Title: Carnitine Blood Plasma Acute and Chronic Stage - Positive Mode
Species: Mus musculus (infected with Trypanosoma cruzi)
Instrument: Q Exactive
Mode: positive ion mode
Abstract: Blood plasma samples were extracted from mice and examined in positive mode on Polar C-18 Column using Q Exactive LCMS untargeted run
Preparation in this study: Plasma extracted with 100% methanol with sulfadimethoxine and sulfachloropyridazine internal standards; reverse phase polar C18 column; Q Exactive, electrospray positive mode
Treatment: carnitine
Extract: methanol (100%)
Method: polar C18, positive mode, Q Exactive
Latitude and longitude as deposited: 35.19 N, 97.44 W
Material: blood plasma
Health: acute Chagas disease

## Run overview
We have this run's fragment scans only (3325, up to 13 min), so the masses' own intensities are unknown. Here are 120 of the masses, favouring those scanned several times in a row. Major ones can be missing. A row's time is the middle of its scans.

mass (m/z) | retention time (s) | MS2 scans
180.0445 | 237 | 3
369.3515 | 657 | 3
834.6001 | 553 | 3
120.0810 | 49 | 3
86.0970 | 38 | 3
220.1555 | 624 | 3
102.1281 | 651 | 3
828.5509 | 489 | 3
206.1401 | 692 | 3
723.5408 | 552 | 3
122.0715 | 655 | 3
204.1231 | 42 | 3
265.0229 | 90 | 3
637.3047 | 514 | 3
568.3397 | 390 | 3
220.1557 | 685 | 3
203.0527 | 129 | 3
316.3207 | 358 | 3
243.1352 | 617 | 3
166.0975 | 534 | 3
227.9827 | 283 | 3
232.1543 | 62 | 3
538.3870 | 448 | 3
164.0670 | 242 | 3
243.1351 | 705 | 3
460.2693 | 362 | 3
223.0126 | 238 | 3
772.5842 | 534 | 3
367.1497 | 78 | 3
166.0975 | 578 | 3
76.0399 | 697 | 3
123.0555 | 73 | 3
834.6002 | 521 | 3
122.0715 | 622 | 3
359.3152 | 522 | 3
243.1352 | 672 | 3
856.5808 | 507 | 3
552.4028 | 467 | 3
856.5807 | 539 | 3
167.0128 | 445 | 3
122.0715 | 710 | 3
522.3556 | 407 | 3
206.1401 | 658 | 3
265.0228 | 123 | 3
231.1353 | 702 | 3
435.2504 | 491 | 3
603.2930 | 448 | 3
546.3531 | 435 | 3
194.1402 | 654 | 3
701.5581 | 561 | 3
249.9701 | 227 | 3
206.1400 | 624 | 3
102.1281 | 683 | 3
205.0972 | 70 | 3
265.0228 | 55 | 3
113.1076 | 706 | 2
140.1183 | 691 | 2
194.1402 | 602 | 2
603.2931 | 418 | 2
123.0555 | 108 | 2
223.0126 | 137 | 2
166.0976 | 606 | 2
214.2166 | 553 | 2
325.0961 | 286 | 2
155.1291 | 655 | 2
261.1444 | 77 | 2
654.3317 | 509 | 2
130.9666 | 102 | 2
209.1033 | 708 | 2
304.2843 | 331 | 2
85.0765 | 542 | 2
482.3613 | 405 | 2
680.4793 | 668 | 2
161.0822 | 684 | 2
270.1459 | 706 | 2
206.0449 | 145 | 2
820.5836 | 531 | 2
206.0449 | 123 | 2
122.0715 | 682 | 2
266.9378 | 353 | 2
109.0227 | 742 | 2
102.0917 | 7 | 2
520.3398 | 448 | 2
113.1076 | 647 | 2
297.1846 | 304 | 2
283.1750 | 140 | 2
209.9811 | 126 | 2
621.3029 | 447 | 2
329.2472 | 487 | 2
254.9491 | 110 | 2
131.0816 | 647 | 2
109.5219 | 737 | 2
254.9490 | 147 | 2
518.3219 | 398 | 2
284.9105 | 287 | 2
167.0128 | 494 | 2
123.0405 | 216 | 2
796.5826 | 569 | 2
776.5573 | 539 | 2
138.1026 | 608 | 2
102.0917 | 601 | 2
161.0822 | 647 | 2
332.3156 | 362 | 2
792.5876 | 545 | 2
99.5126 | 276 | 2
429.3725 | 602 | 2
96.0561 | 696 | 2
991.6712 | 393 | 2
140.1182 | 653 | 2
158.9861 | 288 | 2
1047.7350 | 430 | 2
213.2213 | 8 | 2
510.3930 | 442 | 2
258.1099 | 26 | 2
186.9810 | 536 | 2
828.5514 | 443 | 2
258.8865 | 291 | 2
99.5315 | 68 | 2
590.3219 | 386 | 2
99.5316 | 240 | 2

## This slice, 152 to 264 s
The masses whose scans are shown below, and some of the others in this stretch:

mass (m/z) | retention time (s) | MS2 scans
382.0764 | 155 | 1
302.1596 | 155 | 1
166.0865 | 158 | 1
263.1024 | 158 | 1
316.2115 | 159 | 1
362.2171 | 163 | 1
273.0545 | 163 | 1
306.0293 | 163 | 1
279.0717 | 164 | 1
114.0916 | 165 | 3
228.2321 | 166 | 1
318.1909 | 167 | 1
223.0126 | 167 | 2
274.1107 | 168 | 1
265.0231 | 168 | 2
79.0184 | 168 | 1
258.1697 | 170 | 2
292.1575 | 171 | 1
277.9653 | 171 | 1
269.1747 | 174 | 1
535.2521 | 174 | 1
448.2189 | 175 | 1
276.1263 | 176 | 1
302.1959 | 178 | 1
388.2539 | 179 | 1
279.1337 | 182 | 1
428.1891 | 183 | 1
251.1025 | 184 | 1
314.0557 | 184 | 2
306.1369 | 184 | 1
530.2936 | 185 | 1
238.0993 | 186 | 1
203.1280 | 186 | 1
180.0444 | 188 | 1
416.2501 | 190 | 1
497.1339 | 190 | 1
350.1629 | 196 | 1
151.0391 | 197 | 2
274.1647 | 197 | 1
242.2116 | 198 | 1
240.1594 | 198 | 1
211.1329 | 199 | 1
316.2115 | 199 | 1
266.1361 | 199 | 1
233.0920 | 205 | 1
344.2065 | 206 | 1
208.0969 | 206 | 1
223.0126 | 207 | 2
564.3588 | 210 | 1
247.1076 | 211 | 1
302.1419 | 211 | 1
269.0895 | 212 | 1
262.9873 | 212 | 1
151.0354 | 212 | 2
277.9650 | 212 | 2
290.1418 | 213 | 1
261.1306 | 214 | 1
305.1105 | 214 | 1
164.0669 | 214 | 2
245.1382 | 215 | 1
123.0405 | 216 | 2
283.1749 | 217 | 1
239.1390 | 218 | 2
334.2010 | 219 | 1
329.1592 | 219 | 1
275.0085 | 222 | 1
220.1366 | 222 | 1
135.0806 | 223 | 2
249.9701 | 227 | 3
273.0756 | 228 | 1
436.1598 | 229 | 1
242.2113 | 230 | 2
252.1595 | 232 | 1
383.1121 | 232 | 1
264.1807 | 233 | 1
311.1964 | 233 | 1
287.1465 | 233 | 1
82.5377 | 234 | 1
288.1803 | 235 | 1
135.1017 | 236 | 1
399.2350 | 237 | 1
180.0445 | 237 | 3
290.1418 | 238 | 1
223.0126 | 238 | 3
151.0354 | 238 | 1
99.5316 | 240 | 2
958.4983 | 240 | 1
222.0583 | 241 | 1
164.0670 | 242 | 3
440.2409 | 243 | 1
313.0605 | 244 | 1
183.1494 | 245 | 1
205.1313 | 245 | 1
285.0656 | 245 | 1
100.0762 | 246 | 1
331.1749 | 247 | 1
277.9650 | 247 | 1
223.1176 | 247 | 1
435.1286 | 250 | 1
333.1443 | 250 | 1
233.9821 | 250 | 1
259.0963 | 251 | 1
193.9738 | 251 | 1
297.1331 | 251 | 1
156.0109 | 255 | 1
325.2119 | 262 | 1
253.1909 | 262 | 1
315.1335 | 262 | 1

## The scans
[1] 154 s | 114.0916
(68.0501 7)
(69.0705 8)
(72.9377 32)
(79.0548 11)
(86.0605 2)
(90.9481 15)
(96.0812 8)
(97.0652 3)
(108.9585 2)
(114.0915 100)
C6H12NO+; most likely C6H11NO as [M+H]+. No structure assigned.

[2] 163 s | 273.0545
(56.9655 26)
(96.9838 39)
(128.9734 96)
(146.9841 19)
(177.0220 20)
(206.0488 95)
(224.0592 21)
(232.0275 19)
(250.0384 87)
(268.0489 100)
Likely calcium adduct ion: CaC12H13N2O3+.

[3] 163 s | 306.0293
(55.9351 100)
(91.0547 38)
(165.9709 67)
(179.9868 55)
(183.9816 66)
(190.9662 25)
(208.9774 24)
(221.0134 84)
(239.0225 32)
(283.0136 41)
Fragments with one fitting formula: 91.0547 C7H7+. No formula scored well. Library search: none.

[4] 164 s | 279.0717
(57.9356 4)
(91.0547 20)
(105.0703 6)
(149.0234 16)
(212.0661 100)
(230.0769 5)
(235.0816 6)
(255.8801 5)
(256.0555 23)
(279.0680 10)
No formula scored well. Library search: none.

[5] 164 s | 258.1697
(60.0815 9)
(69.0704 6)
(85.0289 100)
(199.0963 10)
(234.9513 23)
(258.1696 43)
Lipid: CAR 6:1 (C13H23NO4, [M+H]+). Double-bond position and branching are not determined.
Peaks: 60.0815 = C3H10N+ | 69.0704 = C5H9+ | 85.0289 = C4H5O2+ | 199.0963 = C10H15O4+ | 258.1696 = C13H24NO4+ (precursor)

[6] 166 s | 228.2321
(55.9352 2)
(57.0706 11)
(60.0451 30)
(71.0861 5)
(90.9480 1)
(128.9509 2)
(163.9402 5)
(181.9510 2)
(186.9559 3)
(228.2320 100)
C14H30NO+; most likely C14H29NO as [M+H]+. No structure assigned.
Possible structures for C14H29NO [M+H]+ (probability): N-dodecylacetamide, CCCCCCCCCCCCNC(C)=O (48%) | none of these (52%)
Peaks: 57.0706 = C4H9+ | 60.0451 = C2H6NO+ | 71.0861 = C5H11+ | 228.2320 = C14H30NO+ (precursor)

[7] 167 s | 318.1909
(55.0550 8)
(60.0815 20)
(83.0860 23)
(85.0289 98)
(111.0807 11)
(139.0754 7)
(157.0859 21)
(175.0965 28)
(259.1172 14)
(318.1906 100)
Tentatively the lipid CAR 8:1;O2 (C15H27NO6, [M+H]+).
Peaks: 55.0550 = C4H7+ | 60.0815 = C3H10N+ | 83.0860 = C6H11+ | 85.0289 = C4H5O2+ | 111.0807 = C7H11O+ | 139.0754 = C8H11O2+ | 157.0859 = C8H13O3+ | 175.0965 = C8H15O4+ | 259.1172 = C12H19O6+ | 318.1906 = C15H28NO6+ (precursor)

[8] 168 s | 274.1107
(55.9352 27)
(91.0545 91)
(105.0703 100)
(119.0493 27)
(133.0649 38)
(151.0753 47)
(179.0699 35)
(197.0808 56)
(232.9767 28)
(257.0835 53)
Ion formula probably C12H20NO4S+.
Peaks: 91.0545 = C7H7+ | 105.0703 = C8H9+ | 119.0493 = C8H7O+ | 133.0649 = C9H9O+ | 151.0753 = C9H11O2+ | 179.0699 = C10H11O3+ | 197.0808 = C10H13O4+

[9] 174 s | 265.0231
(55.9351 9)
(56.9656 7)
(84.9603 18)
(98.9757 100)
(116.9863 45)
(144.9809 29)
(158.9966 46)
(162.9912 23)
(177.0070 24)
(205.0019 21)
Likely calcium adduct ion: CaC7H13O8+.

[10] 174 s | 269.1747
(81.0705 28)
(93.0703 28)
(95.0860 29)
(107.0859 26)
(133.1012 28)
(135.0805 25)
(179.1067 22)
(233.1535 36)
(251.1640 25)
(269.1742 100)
Mass differences fit H2O to 251.1640, 2 H2O to 233.1535. Fragments with one fitting formula: 133.1012 C10H13+, 107.0859 C8H11+, 95.0860 C7H11+, 93.0703 C7H9+, 81.0705 C6H9+. No formula scored well. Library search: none.

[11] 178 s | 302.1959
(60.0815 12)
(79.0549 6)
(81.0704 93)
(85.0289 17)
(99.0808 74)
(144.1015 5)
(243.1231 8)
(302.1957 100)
C15H28NO5+; most likely C15H27NO5 as [M+H]+. No structure assigned.
Peaks: 60.0815 = C3H10N+ | 79.0549 = C6H7+ | 81.0704 = C6H9+ | 85.0289 = C4H5O2+ | 99.0808 = C6H11O+ | 144.1015 = C7H14NO2+ | 243.1231 = C12H19O5+ | 302.1957 = C15H28NO5+ (precursor)

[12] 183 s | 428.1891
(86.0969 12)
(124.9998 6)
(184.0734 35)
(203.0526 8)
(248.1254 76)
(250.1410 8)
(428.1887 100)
Mass differences fit C6H12O6 to 248.1254. Fragments with one fitting formula: 86.0969 C5H12N+. Candidate ion formulas, none certain: C18H31NNaO9+ 0.43. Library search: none.

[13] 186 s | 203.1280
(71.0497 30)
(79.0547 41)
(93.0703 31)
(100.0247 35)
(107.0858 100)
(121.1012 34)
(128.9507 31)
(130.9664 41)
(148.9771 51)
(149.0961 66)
C10H19O4+; most likely C10H18O4 as [M+H]+. No structure assigned.
Peaks: 71.0497 = C4H7O+ | 79.0547 = C6H7+ | 93.0703 = C7H9+ | 107.0858 = C8H11+ | 121.1012 = C9H13+ | 149.0961 = C10H13O+

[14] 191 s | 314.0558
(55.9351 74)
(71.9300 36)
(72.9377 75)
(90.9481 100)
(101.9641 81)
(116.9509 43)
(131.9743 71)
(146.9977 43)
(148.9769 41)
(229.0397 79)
Reads as inorganic or metal-containing ion.

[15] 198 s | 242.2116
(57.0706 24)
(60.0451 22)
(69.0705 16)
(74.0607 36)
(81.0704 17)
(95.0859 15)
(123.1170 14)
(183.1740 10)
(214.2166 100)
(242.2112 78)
The ion is C14H28NO2+.
Peaks: 57.0706 = C4H9+ | 60.0451 = C2H6NO+ | 69.0705 = C5H9+ | 74.0607 = C3H8NO+ | 81.0704 = C6H9+ | 95.0859 = C7H11+ | 123.1170 = C9H15+ | 183.1740 = C12H23O+ | 214.2166 = C13H28NO+ | 242.2112 = C14H28NO2+ (precursor)

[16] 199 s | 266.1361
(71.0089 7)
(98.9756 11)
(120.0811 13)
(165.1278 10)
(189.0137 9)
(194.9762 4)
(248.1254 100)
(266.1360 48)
Mass differences fit H2O to 248.1254. Fragments with one fitting formula: 165.1278 C11H17O+. Candidate ion formulas, none certain: C12H21NNaO4+ 0.29. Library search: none.

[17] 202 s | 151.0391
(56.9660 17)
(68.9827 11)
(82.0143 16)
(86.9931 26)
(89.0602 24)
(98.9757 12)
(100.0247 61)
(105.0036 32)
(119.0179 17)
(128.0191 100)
Ion formula probably C8H7O3+. Possibly formed in the source. Some main peaks are unassigned, so the spectrum may be mixed.

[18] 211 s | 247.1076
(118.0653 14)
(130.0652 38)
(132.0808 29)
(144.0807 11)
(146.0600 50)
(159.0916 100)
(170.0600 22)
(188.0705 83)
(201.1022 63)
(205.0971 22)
C13H14N2O3, seen as [M+H]+. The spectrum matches N-Acetyltryptophan, CC(=O)NC(Cc1c[nH]c2ccccc12)C(=O)O (MSI level 2).
Peaks: 118.0653 = C8H8N+ (*c1c[nH]c2ccccc12) | 130.0652 = C9H8N+ indolylmethyl (quinolinium) | 132.0808 = C9H10N+ (*Cc1c[nH]c2ccccc12) | 144.0807 = C10H10N+ | 146.0600 = C9H8NO+ | 159.0916 = C10H11N2+ tryptophan immonium | 170.0600 = C11H8NO+ | 188.0705 = C11H10NO2+ (*C(Cc1c[nH]c2ccccc12)C(=O)O) | 201.1022 = C12H13N2O+ | 205.0971 = C11H13N2O2+

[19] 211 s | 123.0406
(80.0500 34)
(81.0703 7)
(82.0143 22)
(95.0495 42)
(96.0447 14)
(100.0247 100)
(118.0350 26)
Likely magnesium adduct ion: MgC4H7N2O+.

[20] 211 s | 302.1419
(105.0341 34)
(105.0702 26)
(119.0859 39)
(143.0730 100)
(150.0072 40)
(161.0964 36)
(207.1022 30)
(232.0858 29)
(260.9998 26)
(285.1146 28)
Ion formula probably C14H24NO4S+. This scan alone may not settle the call.
Peaks: 105.0341 = C7H5O+ | 105.0702 = C8H9+ | 119.0859 = C9H11+ | 161.0964 = C11H13O+ | 207.1022 = C12H15O3+

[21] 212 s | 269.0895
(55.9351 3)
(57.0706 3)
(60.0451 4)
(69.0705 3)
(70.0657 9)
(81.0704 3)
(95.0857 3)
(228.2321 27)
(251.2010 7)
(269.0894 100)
Appears at about the same time as scan 18, and together they fit one molecule, C13H14N2O3, as [M+H]+ there and [M+Na]+ here. The ion is then C13H14N2NaO3+.

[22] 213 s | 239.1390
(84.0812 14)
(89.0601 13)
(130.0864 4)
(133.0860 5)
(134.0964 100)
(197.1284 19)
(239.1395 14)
Ion formula probably C12H19N2O3+. Class: Carboxylic acids and derivatives.
Possible structures for C12H18N2O3 [M+H]+ (probability): CC(=O)NC(CCCCn1cccc1)C(=O)O (in silico) (17%) | none of these (83%)
Peaks: 84.0812 = C5H10N+ | 130.0864 = C6H12NO2+ | 134.0964 = C9H12N+ | 197.1284 = C10H17N2O2+ | 239.1395 = C12H19N2O3+ (precursor)

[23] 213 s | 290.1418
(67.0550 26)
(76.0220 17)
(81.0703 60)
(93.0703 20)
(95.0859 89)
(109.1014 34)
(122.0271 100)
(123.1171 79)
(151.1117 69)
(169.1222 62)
Ion formula probably C13H24NO4S+.
Peaks: 67.0550 = C5H7+ | 76.0220 = C2H6NS+ | 81.0703 = C6H9+ | 93.0703 = C7H9+ | 95.0859 = C7H11+ | 109.1014 = C8H13+ | 122.0271 = C3H8NO2S+ | 123.1171 = C9H15+ | 151.1117 = C10H15O+ | 169.1222 = C10H17O2+

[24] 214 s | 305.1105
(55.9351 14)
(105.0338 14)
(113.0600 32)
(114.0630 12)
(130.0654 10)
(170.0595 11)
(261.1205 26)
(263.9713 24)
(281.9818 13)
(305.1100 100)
Mass differences fit CO2 to 261.1205. Fragments with one fitting formula: 130.0654 C9H8N+, 113.0600 C6H9O2+. No formula scored well. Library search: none.

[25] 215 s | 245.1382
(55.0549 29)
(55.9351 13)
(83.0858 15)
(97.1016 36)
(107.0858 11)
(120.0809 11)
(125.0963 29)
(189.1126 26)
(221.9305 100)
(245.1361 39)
Mass differences fit C6H10O5 to 83.0858. Fragments with one fitting formula: 125.0963 C8H13O+, 120.0809 C8H10N+, 107.0858 C8H11+, 97.1016 C7H13+, 83.0858 C6H11+, 55.0549 C4H7+. No formula scored well. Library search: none.

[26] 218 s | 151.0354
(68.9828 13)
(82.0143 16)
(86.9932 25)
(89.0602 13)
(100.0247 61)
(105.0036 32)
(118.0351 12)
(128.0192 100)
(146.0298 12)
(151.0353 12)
Likely magnesium adduct ion: MgC5H7N2O2+.

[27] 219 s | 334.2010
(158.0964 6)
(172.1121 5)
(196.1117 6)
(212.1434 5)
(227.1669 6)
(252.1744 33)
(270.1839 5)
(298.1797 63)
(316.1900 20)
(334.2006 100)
C19H28NO4+; most likely C19H27NO4 as [M+H]+. No structure assigned.
Peaks: 158.0964 = C11H12N+ | 172.1121 = C12H14N+ | 212.1434 = C15H18N+ | 227.1669 = C16H21N+• | 252.1744 = C18H22N+ | 298.1797 = C19H24NO2+ | 334.2006 = C19H28NO4+ (precursor)

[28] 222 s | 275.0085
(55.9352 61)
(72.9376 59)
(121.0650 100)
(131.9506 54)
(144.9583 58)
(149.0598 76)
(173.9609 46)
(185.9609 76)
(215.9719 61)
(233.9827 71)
Reads as inorganic or metal-containing ion.

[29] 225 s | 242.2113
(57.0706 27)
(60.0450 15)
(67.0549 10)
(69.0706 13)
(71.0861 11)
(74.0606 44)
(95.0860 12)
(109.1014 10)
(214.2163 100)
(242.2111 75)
The ion is C14H28NO2+.
Peaks: 57.0706 = C4H9+ | 60.0450 = C2H6NO+ | 67.0549 = C5H7+ | 69.0706 = C5H9+ | 71.0861 = C5H11+ | 74.0606 = C3H8NO+ | 95.0860 = C7H11+ | 109.1014 = C8H13+ | 214.2163 = C13H28NO+ | 242.2111 = C14H28NO2+ (precursor)

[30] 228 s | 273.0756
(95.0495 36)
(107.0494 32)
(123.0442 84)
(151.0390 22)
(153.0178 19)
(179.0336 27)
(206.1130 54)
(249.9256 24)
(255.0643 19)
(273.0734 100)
Fragments with one fitting formula: 123.0442 C7H7O2+, 107.0494 C7H7O+, 95.0495 C6H7O+. No formula scored well. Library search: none.

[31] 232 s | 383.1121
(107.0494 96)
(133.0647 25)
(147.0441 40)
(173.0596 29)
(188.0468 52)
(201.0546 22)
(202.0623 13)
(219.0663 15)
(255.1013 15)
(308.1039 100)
Ion formula probably C21H19O7+.
Peaks: 107.0494 = C7H7O+ | 133.0647 = C9H9O+ | 147.0441 = C9H7O2+ | 173.0596 = C11H9O2+ | 188.0468 = C11H8O3+• | 201.0546 = C12H9O3+ | 202.0623 = C12H10O3+• | 219.0663 = C12H11O4+ | 255.1013 = C16H15O3+ | 308.1039 = C19H16O4+•

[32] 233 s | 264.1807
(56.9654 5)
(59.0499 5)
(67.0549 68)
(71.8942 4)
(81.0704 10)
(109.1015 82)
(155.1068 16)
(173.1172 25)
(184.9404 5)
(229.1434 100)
Tentatively the lipid MG 9:1;O (C12H22O5, [M+NH4]+).
Peaks: 59.0499 = C3H7O+ | 67.0549 = C5H7+ | 81.0704 = C6H9+ | 109.1015 = C8H13+ | 155.1068 = C9H15O2+ | 173.1172 = C9H17O3+ | 229.1434 = C12H21O4+

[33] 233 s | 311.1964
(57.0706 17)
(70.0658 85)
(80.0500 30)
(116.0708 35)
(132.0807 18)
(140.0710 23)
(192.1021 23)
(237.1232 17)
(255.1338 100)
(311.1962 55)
Tentatively Cetamolol, CNC(=O)COc1ccccc1OCC(O)CNC(C)(C)C (C16H26N2O4, [M+H]+).
Possible structures for C16H26N2O4 [M+H]+ (probability): Cetamolol, CNC(=O)COc1ccccc1OCC(O)CNC(C)(C)C (58%) | none of these (42%)
Peaks: 57.0706 = C4H9+ | 70.0658 = C4H8N+ | 80.0500 = C5H6N+ | 116.0708 = C5H10NO2+ | 132.0807 = C9H10N+ | 140.0710 = C7H10NO2+ | 192.1021 = C11H14NO2+ | 237.1232 = C12H17N2O3+ | 255.1338 = C12H19N2O4+ | 311.1962 = C16H27N2O4+ (precursor)

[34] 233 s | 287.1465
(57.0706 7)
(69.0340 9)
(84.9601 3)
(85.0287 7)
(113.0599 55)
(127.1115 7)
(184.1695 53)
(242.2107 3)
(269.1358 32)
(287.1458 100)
Ion formula probably C12H24NaO6+.
Peaks: 57.0706 = C4H9+ | 69.0340 = C4H5O+ | 85.0287 = C4H5O2+ | 113.0599 = C6H9O2+ | 127.1115 = C8H15O+ | 269.1358 = C12H22NaO5+ | 287.1458 = C12H24NaO6+ (precursor)

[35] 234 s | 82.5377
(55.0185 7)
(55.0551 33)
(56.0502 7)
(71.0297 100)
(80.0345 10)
No formula scored well. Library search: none.

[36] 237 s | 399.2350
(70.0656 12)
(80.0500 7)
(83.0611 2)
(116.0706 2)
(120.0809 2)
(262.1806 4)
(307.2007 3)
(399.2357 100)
Fragments with one fitting formula: 120.0809 C8H10N+, 116.0706 C5H10NO2+, 83.0611 C4H7N2+, 80.0500 C5H6N+, 70.0656 C4H8N+. Candidate ion formulas, none certain: C17H31N6O5+ 0.24. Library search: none.

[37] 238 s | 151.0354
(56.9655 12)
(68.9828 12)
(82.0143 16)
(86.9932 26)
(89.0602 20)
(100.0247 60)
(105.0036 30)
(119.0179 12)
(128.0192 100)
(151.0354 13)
Likely magnesium adduct ion: MgC5H7N2O2+.

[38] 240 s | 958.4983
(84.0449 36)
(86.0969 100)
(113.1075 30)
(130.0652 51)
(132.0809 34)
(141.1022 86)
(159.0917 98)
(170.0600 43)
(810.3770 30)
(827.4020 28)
Fragments with one fitting formula: 159.0917 C10H11N2+, 132.0809 C9H10N+, 130.0652 C9H8N+, 113.1075 C6H13N2+, 86.0969 C5H12N+, 84.0449 C4H6NO+. No formula scored well. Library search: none.

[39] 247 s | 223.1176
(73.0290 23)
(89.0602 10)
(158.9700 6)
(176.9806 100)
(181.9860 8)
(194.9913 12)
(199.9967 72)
The ion is C9H19O6+. Some main peaks are unassigned, so the spectrum may be mixed.

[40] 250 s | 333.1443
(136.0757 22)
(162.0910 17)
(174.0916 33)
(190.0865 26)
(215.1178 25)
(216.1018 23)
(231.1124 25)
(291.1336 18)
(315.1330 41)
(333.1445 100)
Ion formula probably C17H21N2O5+.
Peaks: 136.0757 = C8H10NO+ | 162.0910 = C10H12NO+ | 174.0916 = C11H12NO+ | 190.0865 = C11H12NO2+ | 215.1178 = C13H15N2O+ | 216.1018 = C13H14NO2+ | 231.1124 = C13H15N2O2+ | 291.1336 = C15H19N2O4+ | 333.1445 = C17H21N2O5+ (precursor)

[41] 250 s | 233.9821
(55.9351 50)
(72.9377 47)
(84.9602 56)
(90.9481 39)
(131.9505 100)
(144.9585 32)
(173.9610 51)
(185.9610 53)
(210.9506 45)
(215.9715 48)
Reads as inorganic or metal-containing ion.

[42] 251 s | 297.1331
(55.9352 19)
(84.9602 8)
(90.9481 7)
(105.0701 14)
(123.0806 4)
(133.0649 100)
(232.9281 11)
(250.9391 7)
C15H21O6+; most likely C15H20O6 as [M+H]+. No structure assigned.
Peaks: 105.0701 = C8H9+ | 123.0806 = C8H11O+ | 133.0649 = C9H9O+

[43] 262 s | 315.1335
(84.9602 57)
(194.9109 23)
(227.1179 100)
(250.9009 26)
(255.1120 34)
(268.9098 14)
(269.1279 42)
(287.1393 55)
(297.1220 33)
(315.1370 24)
C17H19N2O4+; most likely C17H18N2O4 as [M+H]+. No structure assigned.

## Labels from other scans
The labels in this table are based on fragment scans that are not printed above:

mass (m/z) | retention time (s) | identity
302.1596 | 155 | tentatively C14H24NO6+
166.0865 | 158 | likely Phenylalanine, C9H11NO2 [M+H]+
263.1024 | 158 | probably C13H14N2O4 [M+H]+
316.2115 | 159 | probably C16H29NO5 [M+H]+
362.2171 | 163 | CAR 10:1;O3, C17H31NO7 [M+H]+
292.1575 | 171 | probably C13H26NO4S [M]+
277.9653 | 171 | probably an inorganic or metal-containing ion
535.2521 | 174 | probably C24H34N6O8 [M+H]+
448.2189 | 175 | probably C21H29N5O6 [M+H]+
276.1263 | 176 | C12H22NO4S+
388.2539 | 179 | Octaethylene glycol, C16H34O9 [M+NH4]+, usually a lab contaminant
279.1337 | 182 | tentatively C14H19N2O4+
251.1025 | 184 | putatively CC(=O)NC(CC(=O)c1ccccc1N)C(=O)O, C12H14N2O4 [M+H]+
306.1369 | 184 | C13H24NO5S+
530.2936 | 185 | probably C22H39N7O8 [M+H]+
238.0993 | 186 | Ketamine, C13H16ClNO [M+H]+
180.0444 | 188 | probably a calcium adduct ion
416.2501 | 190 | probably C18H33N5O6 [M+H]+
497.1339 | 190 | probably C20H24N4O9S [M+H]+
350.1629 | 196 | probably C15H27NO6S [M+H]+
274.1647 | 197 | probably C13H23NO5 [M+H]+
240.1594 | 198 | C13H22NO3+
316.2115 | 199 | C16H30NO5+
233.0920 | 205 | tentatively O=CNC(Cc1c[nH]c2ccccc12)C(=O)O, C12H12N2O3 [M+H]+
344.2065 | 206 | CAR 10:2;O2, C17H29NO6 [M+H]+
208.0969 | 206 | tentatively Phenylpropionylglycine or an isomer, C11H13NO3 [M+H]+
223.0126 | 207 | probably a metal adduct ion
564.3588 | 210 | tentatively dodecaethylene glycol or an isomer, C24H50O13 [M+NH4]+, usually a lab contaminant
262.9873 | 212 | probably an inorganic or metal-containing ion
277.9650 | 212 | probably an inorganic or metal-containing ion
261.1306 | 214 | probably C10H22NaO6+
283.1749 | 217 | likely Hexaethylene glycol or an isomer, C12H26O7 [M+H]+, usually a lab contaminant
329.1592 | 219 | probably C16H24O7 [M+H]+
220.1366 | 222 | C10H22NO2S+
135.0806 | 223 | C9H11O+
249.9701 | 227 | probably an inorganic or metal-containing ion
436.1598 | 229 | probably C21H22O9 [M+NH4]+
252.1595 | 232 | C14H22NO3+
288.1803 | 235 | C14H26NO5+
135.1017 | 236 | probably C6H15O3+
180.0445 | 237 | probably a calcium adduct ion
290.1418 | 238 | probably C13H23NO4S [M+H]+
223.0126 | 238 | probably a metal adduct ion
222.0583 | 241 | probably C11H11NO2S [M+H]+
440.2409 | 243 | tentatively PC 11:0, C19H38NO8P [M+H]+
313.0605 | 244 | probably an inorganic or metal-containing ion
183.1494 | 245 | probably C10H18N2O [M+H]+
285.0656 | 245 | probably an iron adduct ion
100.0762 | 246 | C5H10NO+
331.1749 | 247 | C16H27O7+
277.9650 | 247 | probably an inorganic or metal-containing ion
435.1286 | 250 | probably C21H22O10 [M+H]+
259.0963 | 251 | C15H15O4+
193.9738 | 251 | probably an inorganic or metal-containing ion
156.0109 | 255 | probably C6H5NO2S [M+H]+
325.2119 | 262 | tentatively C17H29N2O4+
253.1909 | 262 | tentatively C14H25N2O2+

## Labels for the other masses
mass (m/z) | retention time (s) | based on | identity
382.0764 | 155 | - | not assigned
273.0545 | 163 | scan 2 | probably a calcium adduct ion
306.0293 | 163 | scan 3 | not assigned
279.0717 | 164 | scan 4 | not assigned
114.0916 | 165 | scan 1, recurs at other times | probably C6H11NO [M+H]+ (perhaps background, or a peak's tail)
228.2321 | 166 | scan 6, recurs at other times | probably C14H29NO [M+H]+ (perhaps background, or a peak's tail)
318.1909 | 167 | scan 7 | tentatively CAR 8:1;O2, C15H27NO6 [M+H]+
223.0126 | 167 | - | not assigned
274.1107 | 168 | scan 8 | tentatively C12H20NO4S+
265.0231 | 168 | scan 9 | probably a calcium adduct ion
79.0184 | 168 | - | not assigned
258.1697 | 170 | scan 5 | CAR 6:1, C13H23NO4 [M+H]+
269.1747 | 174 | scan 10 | not assigned
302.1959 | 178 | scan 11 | probably C15H27NO5 [M+H]+
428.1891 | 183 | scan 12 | not assigned
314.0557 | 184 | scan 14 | probably an inorganic or metal-containing ion
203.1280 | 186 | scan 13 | probably C10H18O4 [M+H]+
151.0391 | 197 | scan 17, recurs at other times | tentatively C8H7O3+ (the spectrum may be mixed) (perhaps background, or a peak's tail)
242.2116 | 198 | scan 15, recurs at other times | C14H28NO2+ (perhaps background, or a peak's tail)
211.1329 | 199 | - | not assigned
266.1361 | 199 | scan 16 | not assigned
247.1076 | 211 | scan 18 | putatively N-Acetyltryptophan, C13H14N2O3 [M+H]+
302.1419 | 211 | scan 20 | tentatively C14H24NO4S+
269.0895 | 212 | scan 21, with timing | probably [M+Na]+ of the molecule that gives 247.1076 (putatively N-Acetyltryptophan)
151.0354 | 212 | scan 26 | probably a magnesium adduct ion
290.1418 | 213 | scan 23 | tentatively C13H24NO4S+
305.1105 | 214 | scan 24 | not assigned
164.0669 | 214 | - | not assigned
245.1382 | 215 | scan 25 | not assigned
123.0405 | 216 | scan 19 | probably a magnesium adduct ion
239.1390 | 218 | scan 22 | tentatively C12H19N2O3+
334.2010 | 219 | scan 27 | probably C19H27NO4 [M+H]+
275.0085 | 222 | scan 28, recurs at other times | probably an inorganic or metal-containing ion (perhaps background, or a peak's tail)
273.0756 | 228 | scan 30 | not assigned
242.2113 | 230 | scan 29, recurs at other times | C14H28NO2+ (perhaps background, or a peak's tail)
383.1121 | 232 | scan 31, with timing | probably [M+H-2H2O]+ of the molecule that gives 436.1598 (C21H22O9)
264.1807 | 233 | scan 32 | tentatively MG 9:1;O, C12H22O5 [M+NH4]+
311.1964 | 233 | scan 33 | tentatively Cetamolol, C16H26N2O4 [M+H]+
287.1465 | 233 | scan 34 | tentatively C12H24NaO6+
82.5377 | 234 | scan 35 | not assigned
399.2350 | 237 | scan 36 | not assigned
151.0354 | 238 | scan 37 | probably a magnesium adduct ion
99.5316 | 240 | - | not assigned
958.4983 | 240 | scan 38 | not assigned
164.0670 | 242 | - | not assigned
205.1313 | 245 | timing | probably [M+Na]+ of the molecule that gives 183.1494 (C10H18N2O)
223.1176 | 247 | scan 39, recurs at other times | probably C9H19O6+ (the spectrum may be mixed) (perhaps background, or a peak's tail)
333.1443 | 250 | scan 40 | tentatively C17H21N2O5+
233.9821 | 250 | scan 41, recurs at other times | probably an inorganic or metal-containing ion (perhaps background, or a peak's tail)
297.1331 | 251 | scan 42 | probably C15H20O6 [M+H]+
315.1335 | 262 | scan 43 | probably C17H18N2O4 [M+H]+

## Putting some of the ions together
- At 211 s, 2 masses probably come from one molecule, putatively N-Acetyltryptophan (C13H14N2O3): 247.1076 [M+H]+ and 269.0895 [M+Na]+.
- At 229 s, 2 masses probably come from one molecule, C21H22O9: 436.1598 [M+NH4]+ and 383.1121 [M+H-2H2O]+.
- At 245 s, 2 masses probably come from one molecule, C10H18N2O: 183.1494 [M+H]+ and 205.1313 [M+Na]+.